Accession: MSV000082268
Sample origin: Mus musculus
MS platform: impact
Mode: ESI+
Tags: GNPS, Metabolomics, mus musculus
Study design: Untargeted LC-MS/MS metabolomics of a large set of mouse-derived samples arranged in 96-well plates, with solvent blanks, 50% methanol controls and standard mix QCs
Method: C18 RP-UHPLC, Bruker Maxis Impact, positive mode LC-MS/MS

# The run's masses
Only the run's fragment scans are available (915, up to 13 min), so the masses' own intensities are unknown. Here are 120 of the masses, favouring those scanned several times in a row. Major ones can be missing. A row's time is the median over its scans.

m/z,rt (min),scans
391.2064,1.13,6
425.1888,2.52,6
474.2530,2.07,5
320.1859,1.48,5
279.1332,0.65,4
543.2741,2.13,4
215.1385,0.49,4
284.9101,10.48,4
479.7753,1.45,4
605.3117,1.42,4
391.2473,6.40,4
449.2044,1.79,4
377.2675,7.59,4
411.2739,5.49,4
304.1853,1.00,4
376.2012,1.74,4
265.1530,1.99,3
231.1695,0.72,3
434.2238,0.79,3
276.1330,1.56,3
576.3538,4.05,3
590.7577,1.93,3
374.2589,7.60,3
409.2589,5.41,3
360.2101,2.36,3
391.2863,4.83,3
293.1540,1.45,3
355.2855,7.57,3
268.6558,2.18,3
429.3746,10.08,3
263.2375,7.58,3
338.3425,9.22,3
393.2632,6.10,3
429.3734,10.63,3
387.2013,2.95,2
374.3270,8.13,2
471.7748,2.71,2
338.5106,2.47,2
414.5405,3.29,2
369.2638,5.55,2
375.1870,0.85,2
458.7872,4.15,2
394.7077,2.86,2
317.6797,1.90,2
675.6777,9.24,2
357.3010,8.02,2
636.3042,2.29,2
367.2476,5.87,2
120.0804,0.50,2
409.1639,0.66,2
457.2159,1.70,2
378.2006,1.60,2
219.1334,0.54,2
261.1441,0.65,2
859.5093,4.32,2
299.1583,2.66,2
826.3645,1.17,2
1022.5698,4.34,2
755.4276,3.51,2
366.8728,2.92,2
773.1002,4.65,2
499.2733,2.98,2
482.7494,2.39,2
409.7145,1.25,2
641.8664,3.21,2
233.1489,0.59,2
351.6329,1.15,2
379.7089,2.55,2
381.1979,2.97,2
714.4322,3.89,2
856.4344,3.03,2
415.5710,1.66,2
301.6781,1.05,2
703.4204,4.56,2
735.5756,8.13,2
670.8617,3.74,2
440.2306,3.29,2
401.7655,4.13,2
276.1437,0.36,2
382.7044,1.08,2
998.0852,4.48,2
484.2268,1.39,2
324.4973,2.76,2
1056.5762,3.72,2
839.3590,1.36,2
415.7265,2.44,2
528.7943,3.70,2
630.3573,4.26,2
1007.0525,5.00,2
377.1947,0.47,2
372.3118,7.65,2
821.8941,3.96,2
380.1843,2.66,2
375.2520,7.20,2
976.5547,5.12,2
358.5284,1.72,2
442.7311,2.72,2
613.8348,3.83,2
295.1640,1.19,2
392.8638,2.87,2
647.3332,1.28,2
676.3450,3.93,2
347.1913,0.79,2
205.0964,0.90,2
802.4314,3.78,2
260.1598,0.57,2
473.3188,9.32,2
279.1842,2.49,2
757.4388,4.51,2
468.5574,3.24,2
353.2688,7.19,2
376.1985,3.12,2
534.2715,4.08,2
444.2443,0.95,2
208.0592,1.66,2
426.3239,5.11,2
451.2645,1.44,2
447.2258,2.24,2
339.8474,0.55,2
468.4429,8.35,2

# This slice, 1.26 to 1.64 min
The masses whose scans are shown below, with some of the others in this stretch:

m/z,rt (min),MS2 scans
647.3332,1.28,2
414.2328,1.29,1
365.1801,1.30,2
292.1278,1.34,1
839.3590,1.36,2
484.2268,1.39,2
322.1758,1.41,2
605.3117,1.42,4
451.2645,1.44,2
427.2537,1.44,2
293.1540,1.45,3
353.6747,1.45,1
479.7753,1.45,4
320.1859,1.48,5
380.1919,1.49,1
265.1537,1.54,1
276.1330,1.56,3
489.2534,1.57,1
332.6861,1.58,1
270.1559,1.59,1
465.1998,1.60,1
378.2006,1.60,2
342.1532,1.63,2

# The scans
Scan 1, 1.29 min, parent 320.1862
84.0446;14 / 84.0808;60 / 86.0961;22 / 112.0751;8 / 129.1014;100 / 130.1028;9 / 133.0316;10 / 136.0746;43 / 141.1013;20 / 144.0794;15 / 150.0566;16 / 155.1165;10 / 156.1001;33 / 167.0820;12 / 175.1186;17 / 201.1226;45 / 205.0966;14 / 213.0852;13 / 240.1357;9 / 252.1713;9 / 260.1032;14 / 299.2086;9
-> Fragments with one fitting formula: 86.0961 C5H12N+, 84.0808 C5H10N+, 84.0446 C4H6NO+. Commonly read as 86.0961 (leucine or isoleucine immonium), 84.0808 (lysine or pipecolate immonium), though other structures fit.

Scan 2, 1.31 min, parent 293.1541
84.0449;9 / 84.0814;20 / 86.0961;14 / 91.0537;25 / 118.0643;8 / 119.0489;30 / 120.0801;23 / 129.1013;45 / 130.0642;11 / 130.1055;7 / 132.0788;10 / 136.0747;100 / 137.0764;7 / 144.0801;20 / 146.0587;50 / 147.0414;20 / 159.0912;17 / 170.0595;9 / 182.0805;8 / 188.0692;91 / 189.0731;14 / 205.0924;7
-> Fragments with one fitting formula: 86.0961 C5H12N+, 84.0814 C5H10N+, 84.0449 C4H6NO+. Commonly read as 84.0814 (lysine or pipecolate immonium), though other structures fit.

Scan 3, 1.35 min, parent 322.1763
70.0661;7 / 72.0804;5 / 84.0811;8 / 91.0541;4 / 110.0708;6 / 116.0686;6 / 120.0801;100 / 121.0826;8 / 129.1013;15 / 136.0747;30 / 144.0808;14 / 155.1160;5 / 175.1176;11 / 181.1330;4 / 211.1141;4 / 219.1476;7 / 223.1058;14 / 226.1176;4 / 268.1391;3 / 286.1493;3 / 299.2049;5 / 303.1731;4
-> Tentatively Val-Phe-Gly, CC(C)C(N)C(=O)NC(Cc1ccccc1)C(=O)NCC(=O)O or a related isomer (C16H23N3O4, [M+H]+). This scan alone may not settle the call. Estimated probability 0.60.
Assigned peaks:
- 226.1176: C10H16N3O3+ (loss of C6H8O)
- 181.1330: C10H17N2O+ (loss of C6H7NO3)
- 144.0808: C10H10N+ (loss of C6H14N2O4)
- 136.0747: C8H10NO+ (loss of C8H14N2O3)
- 129.1013: C6H13N2O+ (loss of C10H11NO3)
- 110.0708: C5H8N3+
- 84.0811: C5H10N+
- 72.0804: C4H10N+
- 70.0661: C4H8N+

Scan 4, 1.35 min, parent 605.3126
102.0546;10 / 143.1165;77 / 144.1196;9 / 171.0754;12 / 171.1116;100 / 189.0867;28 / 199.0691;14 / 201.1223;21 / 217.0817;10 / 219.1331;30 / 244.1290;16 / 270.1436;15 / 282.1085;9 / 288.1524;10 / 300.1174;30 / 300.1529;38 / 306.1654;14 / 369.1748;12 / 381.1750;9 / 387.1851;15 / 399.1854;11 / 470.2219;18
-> Likely formula C25H44N6O11 ([M+H]+, ion C25H45N6O11+). Estimated probability 0.84.
Assigned peaks:
- 306.1654: C12H24N3O6+
- 300.1529: C8H22N5O7+
- 282.1085: C12H16N3O5+
- 244.1290: C10H18N3O4+
- 219.1331: C9H19N2O4+
- 189.0867: C7H13N2O4+
- 102.0546: C4H8NO2+

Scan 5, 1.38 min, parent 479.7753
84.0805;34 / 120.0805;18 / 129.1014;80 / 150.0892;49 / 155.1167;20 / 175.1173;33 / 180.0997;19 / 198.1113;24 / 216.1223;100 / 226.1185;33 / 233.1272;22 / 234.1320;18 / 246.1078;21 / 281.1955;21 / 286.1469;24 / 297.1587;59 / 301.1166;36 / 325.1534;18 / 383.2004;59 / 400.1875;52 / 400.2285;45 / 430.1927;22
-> Fragments with one fitting formula: 84.0805 C5H10N+. Commonly read as 84.0805 (lysine or pipecolate immonium), though other structures fit.

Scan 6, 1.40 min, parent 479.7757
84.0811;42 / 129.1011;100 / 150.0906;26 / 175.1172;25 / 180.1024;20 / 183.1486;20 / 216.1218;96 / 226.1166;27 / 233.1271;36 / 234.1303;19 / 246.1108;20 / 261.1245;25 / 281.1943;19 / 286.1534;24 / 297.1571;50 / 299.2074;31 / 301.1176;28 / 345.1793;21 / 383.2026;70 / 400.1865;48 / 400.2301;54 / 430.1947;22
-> Fragments with one fitting formula: 84.0811 C5H10N+. Commonly read as 84.0811 (lysine or pipecolate immonium), though other structures fit.

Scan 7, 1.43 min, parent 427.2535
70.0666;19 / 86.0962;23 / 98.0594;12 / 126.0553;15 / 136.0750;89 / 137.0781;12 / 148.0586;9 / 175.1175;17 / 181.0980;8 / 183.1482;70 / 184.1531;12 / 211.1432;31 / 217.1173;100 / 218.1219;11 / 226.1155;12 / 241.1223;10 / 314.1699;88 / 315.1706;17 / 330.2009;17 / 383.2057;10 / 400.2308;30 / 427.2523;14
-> Likely formula C20H34N4O6 ([M+H]+, ion C20H35N4O6+). Estimated probability 0.89.
Possible structures for C20H34N4O6 [M+H]+ (probability):
- 0.12 CCC(C)C(N)C(=O)N1CCCC1C(=O)N1CCCC1C(=O)NC(C(=O)O)C(C)O (in silico)
- 0.06 CC(C)CC(N)C(=O)N1CCCC1C(=O)N1CCCC1C(=O)NC(C(=O)O)C(C)O (in silico)
- 0.82 something else
Assigned peaks:
- 427.2523: C20H35N4O6+ (precursor)
- 330.2009: C15H28N3O5+ (loss of C5H7NO)
- 314.1699: C14H24N3O5+ (loss of C6H11NO)
- 217.1173: C9H17N2O4+
- 211.1432: C11H19N2O2+
- 183.1482: C10H19N2O+
- 181.0980: C9H13N2O2+
- 136.0750: C8H10NO+
- 126.0553: C6H8NO2+
- 98.0594: C5H8NO+
- 86.0962: C5H12N+
- 70.0666: C4H8N+

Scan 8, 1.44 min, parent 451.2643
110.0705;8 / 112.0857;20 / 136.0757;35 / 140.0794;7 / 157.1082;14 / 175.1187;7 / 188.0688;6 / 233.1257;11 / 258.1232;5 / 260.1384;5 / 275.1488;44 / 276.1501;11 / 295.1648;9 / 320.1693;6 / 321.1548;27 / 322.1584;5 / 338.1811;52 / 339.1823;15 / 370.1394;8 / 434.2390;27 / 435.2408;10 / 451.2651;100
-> Tentatively Arg-Tyr-Ile, CCC(C)C(NC(=O)C(Cc1ccc(O)cc1)NC(=O)C(N)CCCN=C(N)N)C(=O)O or a related isomer (C21H34N6O5, [M+H]+). Estimated probability 0.52.
Possible structures for C21H34N6O5 [M+H]+ (probability):
- 0.05 Arg-Tyr-Ile, CCC(C)C(NC(=O)C(Cc1ccc(O)cc1)NC(=O)C(N)CCCN=C(N)N)C(=O)O
- 0.05 Arg-Tyr-Leu, CC(C)CC(NC(=O)C(Cc1ccc(O)cc1)NC(=O)C(N)CCCN=C(N)N)C(=O)O
- 0.90 something else
Assigned peaks:
- 451.2651: C21H35N6O5+ (precursor)
- 434.2390: C21H32N5O5+ (loss of NH3)
- 338.1811: C15H24N5O4+ (loss of C6H11NO)
- 321.1548: C15H21N4O4+ (loss of C6H14N2O)
- 320.1693: C15H22N5O3+ (loss of C6H13NO2)
- 295.1648: C15H23N2O4+ (loss of C6H12N4O)
- 258.1232: C14H16N3O2+ (loss of C7H19N3O3)
- 233.1257: C8H17N4O4+
- 175.1187: C6H15N4O2+
- 157.1082: C6H13N4O+
- 136.0757: C8H10NO+
- 112.0857: C5H10N3+
- 110.0705: C5H8N3+

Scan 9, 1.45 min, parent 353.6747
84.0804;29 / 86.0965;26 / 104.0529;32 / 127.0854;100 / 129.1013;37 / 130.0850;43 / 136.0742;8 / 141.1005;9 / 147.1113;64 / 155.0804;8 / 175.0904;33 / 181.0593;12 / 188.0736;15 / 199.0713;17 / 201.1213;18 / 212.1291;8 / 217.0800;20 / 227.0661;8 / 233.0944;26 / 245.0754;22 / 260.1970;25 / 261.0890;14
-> Fragments with one fitting formula: 86.0965 C5H12N+, 84.0804 C5H10N+. Commonly read as 86.0965 (leucine or isoleucine immonium), 84.0804 (lysine or pipecolate immonium), though other structures fit.

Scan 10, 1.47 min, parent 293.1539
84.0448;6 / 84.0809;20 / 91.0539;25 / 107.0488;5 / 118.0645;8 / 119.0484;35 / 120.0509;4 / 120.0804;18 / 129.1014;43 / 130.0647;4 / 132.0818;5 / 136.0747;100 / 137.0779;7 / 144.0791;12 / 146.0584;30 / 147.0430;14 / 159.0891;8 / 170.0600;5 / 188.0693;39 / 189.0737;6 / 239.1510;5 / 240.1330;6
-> Fragments with one fitting formula: 84.0809 C5H10N+, 84.0448 C4H6NO+. Commonly read as 84.0809 (lysine or pipecolate immonium), though other structures fit.

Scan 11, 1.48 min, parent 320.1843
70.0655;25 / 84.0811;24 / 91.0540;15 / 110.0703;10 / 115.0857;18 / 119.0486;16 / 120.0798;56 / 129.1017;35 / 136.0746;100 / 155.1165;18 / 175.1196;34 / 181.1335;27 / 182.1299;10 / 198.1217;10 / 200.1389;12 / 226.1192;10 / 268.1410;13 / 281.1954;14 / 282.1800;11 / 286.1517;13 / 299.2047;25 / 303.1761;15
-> Fragments with one fitting formula: 115.0857 C5H11N2O+, 84.0811 C5H10N+, 70.0655 C4H8N+. Commonly read as 84.0811 (lysine or pipecolate immonium), 70.0655 (proline immonium), though other structures fit.

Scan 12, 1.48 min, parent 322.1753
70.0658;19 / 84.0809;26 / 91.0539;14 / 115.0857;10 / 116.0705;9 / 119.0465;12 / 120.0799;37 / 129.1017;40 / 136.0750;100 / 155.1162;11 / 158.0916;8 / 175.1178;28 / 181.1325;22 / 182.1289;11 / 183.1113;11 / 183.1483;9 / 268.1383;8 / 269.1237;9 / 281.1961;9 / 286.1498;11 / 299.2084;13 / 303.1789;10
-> Tentatively Val-Phe-Gly, CC(C)C(N)C(=O)NC(Cc1ccccc1)C(=O)NCC(=O)O or a related isomer (C16H23N3O4, [M+H]+). This scan alone may not settle the call. Estimated probability 0.60.
Assigned peaks:
- 183.1483: C10H19N2O+ (loss of C6H5NO3)
- 182.1289: C9H16N3O+ (loss of C7H8O3)
- 181.1325: C10H17N2O+ (loss of C6H7NO3)
- 158.0916: C6H12N3O2+ (loss of C10H12O2)
- 136.0750: C8H10NO+ (loss of C8H14N2O3)
- 129.1017: C6H13N2O+ (loss of C10H11NO3)
- 119.0465: C3H7N2O3+
- 116.0705: C5H10NO2+
- 115.0857: C5H11N2O+
- 91.0539: C7H7+
- 84.0809: C5H10N+
- 70.0658: C4H8N+

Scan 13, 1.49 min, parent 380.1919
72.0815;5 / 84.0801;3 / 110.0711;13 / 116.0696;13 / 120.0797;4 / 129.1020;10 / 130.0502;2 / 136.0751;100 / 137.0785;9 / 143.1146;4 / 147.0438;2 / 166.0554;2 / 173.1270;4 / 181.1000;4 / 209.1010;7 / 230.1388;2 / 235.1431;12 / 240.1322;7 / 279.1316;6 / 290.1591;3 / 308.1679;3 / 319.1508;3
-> Fragments with one fitting formula: 116.0696 C5H10NO2+, 72.0815 C4H10N+.

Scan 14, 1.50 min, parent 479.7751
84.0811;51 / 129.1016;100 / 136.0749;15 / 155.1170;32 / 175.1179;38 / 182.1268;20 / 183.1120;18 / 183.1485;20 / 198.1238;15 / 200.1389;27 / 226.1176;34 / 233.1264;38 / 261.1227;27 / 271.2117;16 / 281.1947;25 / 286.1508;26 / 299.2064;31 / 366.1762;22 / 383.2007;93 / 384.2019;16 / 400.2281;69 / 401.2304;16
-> Fragments with one fitting formula: 84.0811 C5H10N+. Commonly read as 84.0811 (lysine or pipecolate immonium), though other structures fit.

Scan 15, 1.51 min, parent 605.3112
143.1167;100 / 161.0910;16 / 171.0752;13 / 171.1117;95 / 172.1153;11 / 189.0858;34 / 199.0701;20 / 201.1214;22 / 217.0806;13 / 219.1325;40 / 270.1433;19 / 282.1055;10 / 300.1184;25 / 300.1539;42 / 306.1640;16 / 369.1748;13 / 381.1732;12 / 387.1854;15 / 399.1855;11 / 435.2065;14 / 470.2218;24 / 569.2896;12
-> Likely formula C25H44N6O11 ([M+H]+, ion C25H45N6O11+). Estimated probability 0.84.
Assigned peaks:
- 569.2896: C25H41N6O9+ (loss of 2 H2O)
- 306.1640: C12H24N3O6+
- 300.1184: C12H18N3O6+

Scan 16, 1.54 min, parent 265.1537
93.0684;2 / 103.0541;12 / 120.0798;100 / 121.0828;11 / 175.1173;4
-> Likely Phenylalanylvaline, CC(C)C(NC(=O)C(N)Cc1ccccc1)C(=O)O or a close isomer (C14H20N2O3, [M+H]+). Estimated probability 0.77.
Assigned peaks:
- 103.0541: C8H7+ (loss of C6H14N2O3)

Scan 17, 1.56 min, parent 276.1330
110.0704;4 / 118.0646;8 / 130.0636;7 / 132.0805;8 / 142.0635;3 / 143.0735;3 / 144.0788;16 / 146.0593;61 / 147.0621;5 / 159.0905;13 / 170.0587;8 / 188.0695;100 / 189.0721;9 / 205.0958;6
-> Likely Alanyl-tryptophan, CC(N)C(=O)NC(Cc1c[nH]c2ccccc12)C(=O)O or a close isomer (C14H17N3O3, [M+H]+). Estimated probability 0.71. Class: Carboxylic acids and derivatives.
Assigned peaks:
- 205.0958: C11H13N2O2+ (loss of C3H5NO)
- 188.0695: C11H10NO2+ (loss of C3H8N2O)
- 170.0587: C11H8NO+ (loss of C3H10N2O2)
- 159.0905: C10H11N2+ (loss of C4H7NO3)
- 146.0593: C9H8NO+ (loss of C5H10N2O2)
- 132.0805: C9H10N+ (loss of C5H8N2O3)
- 118.0646: C8H8N+ (loss of C6H10N2O3)

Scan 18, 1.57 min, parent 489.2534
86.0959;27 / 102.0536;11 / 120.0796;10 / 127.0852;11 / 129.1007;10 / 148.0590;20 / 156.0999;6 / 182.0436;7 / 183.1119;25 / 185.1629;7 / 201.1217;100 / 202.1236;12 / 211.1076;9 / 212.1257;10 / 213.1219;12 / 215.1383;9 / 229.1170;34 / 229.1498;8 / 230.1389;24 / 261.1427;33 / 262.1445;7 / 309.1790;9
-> Likely formula C21H36N4O9 ([M+H]+, ion C21H37N4O9+). Estimated probability 0.94.
Possible structures for C21H36N4O9 [M+H]+ (probability):
- 0.11 CC(C)CC(NC(=O)C(NC(=O)C(N)CCC(=O)O)C(C)C)C(=O)NC(CCC(=O)O)C(=O)O (in silico)
- 0.89 something else
Assigned peaks:
- 261.1427: C11H21N2O5+
- 230.1389: C11H20NO4+
- 229.1170: C10H17N2O4+
- 215.1383: C10H19N2O3+
- 213.1219: C10H17N2O3+
- 212.1257: C6H18N3O5+
- 211.1076: C10H15N2O3+
- 183.1119: C9H15N2O2+
- 86.0959: C5H12N+

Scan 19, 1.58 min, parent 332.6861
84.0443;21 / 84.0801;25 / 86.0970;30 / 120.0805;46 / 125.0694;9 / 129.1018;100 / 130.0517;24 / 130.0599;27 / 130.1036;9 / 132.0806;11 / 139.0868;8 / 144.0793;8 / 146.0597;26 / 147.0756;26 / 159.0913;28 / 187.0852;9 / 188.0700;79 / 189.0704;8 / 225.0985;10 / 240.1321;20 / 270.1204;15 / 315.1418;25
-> Fragments with one fitting formula: 86.0970 C5H12N+, 84.0801 C5H10N+. Commonly read as 86.0970 (leucine or isoleucine immonium), 84.0801 (lysine or pipecolate immonium), though other structures fit.

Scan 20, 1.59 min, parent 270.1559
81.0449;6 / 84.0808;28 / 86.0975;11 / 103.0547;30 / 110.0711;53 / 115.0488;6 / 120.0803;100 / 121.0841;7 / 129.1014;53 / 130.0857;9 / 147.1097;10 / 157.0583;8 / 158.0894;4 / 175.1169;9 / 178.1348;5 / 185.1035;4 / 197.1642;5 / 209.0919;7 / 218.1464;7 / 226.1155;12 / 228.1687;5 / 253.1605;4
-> Candidate ion formulas, none certain: C11H20N5O3+, score 0.13. Fragments with one fitting formula: 103.0547 C8H7+, 86.0975 C5H12N+, 84.0808 C5H10N+, 81.0449 C4H5N2+. Commonly read as 84.0808 (lysine or pipecolate immonium), though other structures fit.

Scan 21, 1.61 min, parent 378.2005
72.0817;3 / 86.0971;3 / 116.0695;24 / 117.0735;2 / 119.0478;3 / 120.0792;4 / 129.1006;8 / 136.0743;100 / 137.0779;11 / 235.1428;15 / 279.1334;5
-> Likely Tyr-Val-Pro, CC(C)C(NC(=O)C(N)Cc1ccc(O)cc1)C(=O)N1CCCC1C(=O)O or a close isomer (C19H27N3O5, [M+H]+). Estimated probability 0.78. Class: Carboxylic acids and derivatives.
Assigned peaks:
- 279.1334: C14H19N2O4+ (loss of C5H9NO)
- 235.1428: C13H19N2O2+ (loss of C6H9NO3)
- 116.0695: C5H10NO2+

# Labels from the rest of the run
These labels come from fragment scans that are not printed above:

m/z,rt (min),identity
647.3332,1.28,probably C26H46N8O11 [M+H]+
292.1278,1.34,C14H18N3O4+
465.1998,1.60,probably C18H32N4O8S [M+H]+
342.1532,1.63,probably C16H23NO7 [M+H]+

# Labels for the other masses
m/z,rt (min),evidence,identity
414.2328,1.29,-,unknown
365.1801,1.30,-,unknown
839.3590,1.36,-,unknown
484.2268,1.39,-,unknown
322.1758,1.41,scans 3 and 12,"tentatively Val-Phe-Gly or an isomer, C16H23N3O4 [M+H]+"
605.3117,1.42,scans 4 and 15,probably C25H44N6O11 [M+H]+
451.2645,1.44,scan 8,"tentatively Arg-Tyr-Ile or an isomer, C21H34N6O5 [M+H]+"
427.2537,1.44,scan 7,probably C20H34N4O6 [M+H]+
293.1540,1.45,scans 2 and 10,unknown
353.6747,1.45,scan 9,unknown
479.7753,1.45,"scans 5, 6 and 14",unknown
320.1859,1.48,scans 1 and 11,unknown
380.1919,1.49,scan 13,unknown
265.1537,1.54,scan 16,"likely Phenylalanylvaline or an isomer, C14H20N2O3 [M+H]+"
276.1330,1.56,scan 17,"likely Alanyl-tryptophan or an isomer, C14H17N3O3 [M+H]+"
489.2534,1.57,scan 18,probably C21H36N4O9 [M+H]+
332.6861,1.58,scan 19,unknown
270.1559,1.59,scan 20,unknown
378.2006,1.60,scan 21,"likely Tyr-Val-Pro or an isomer, C19H27N3O5 [M+H]+"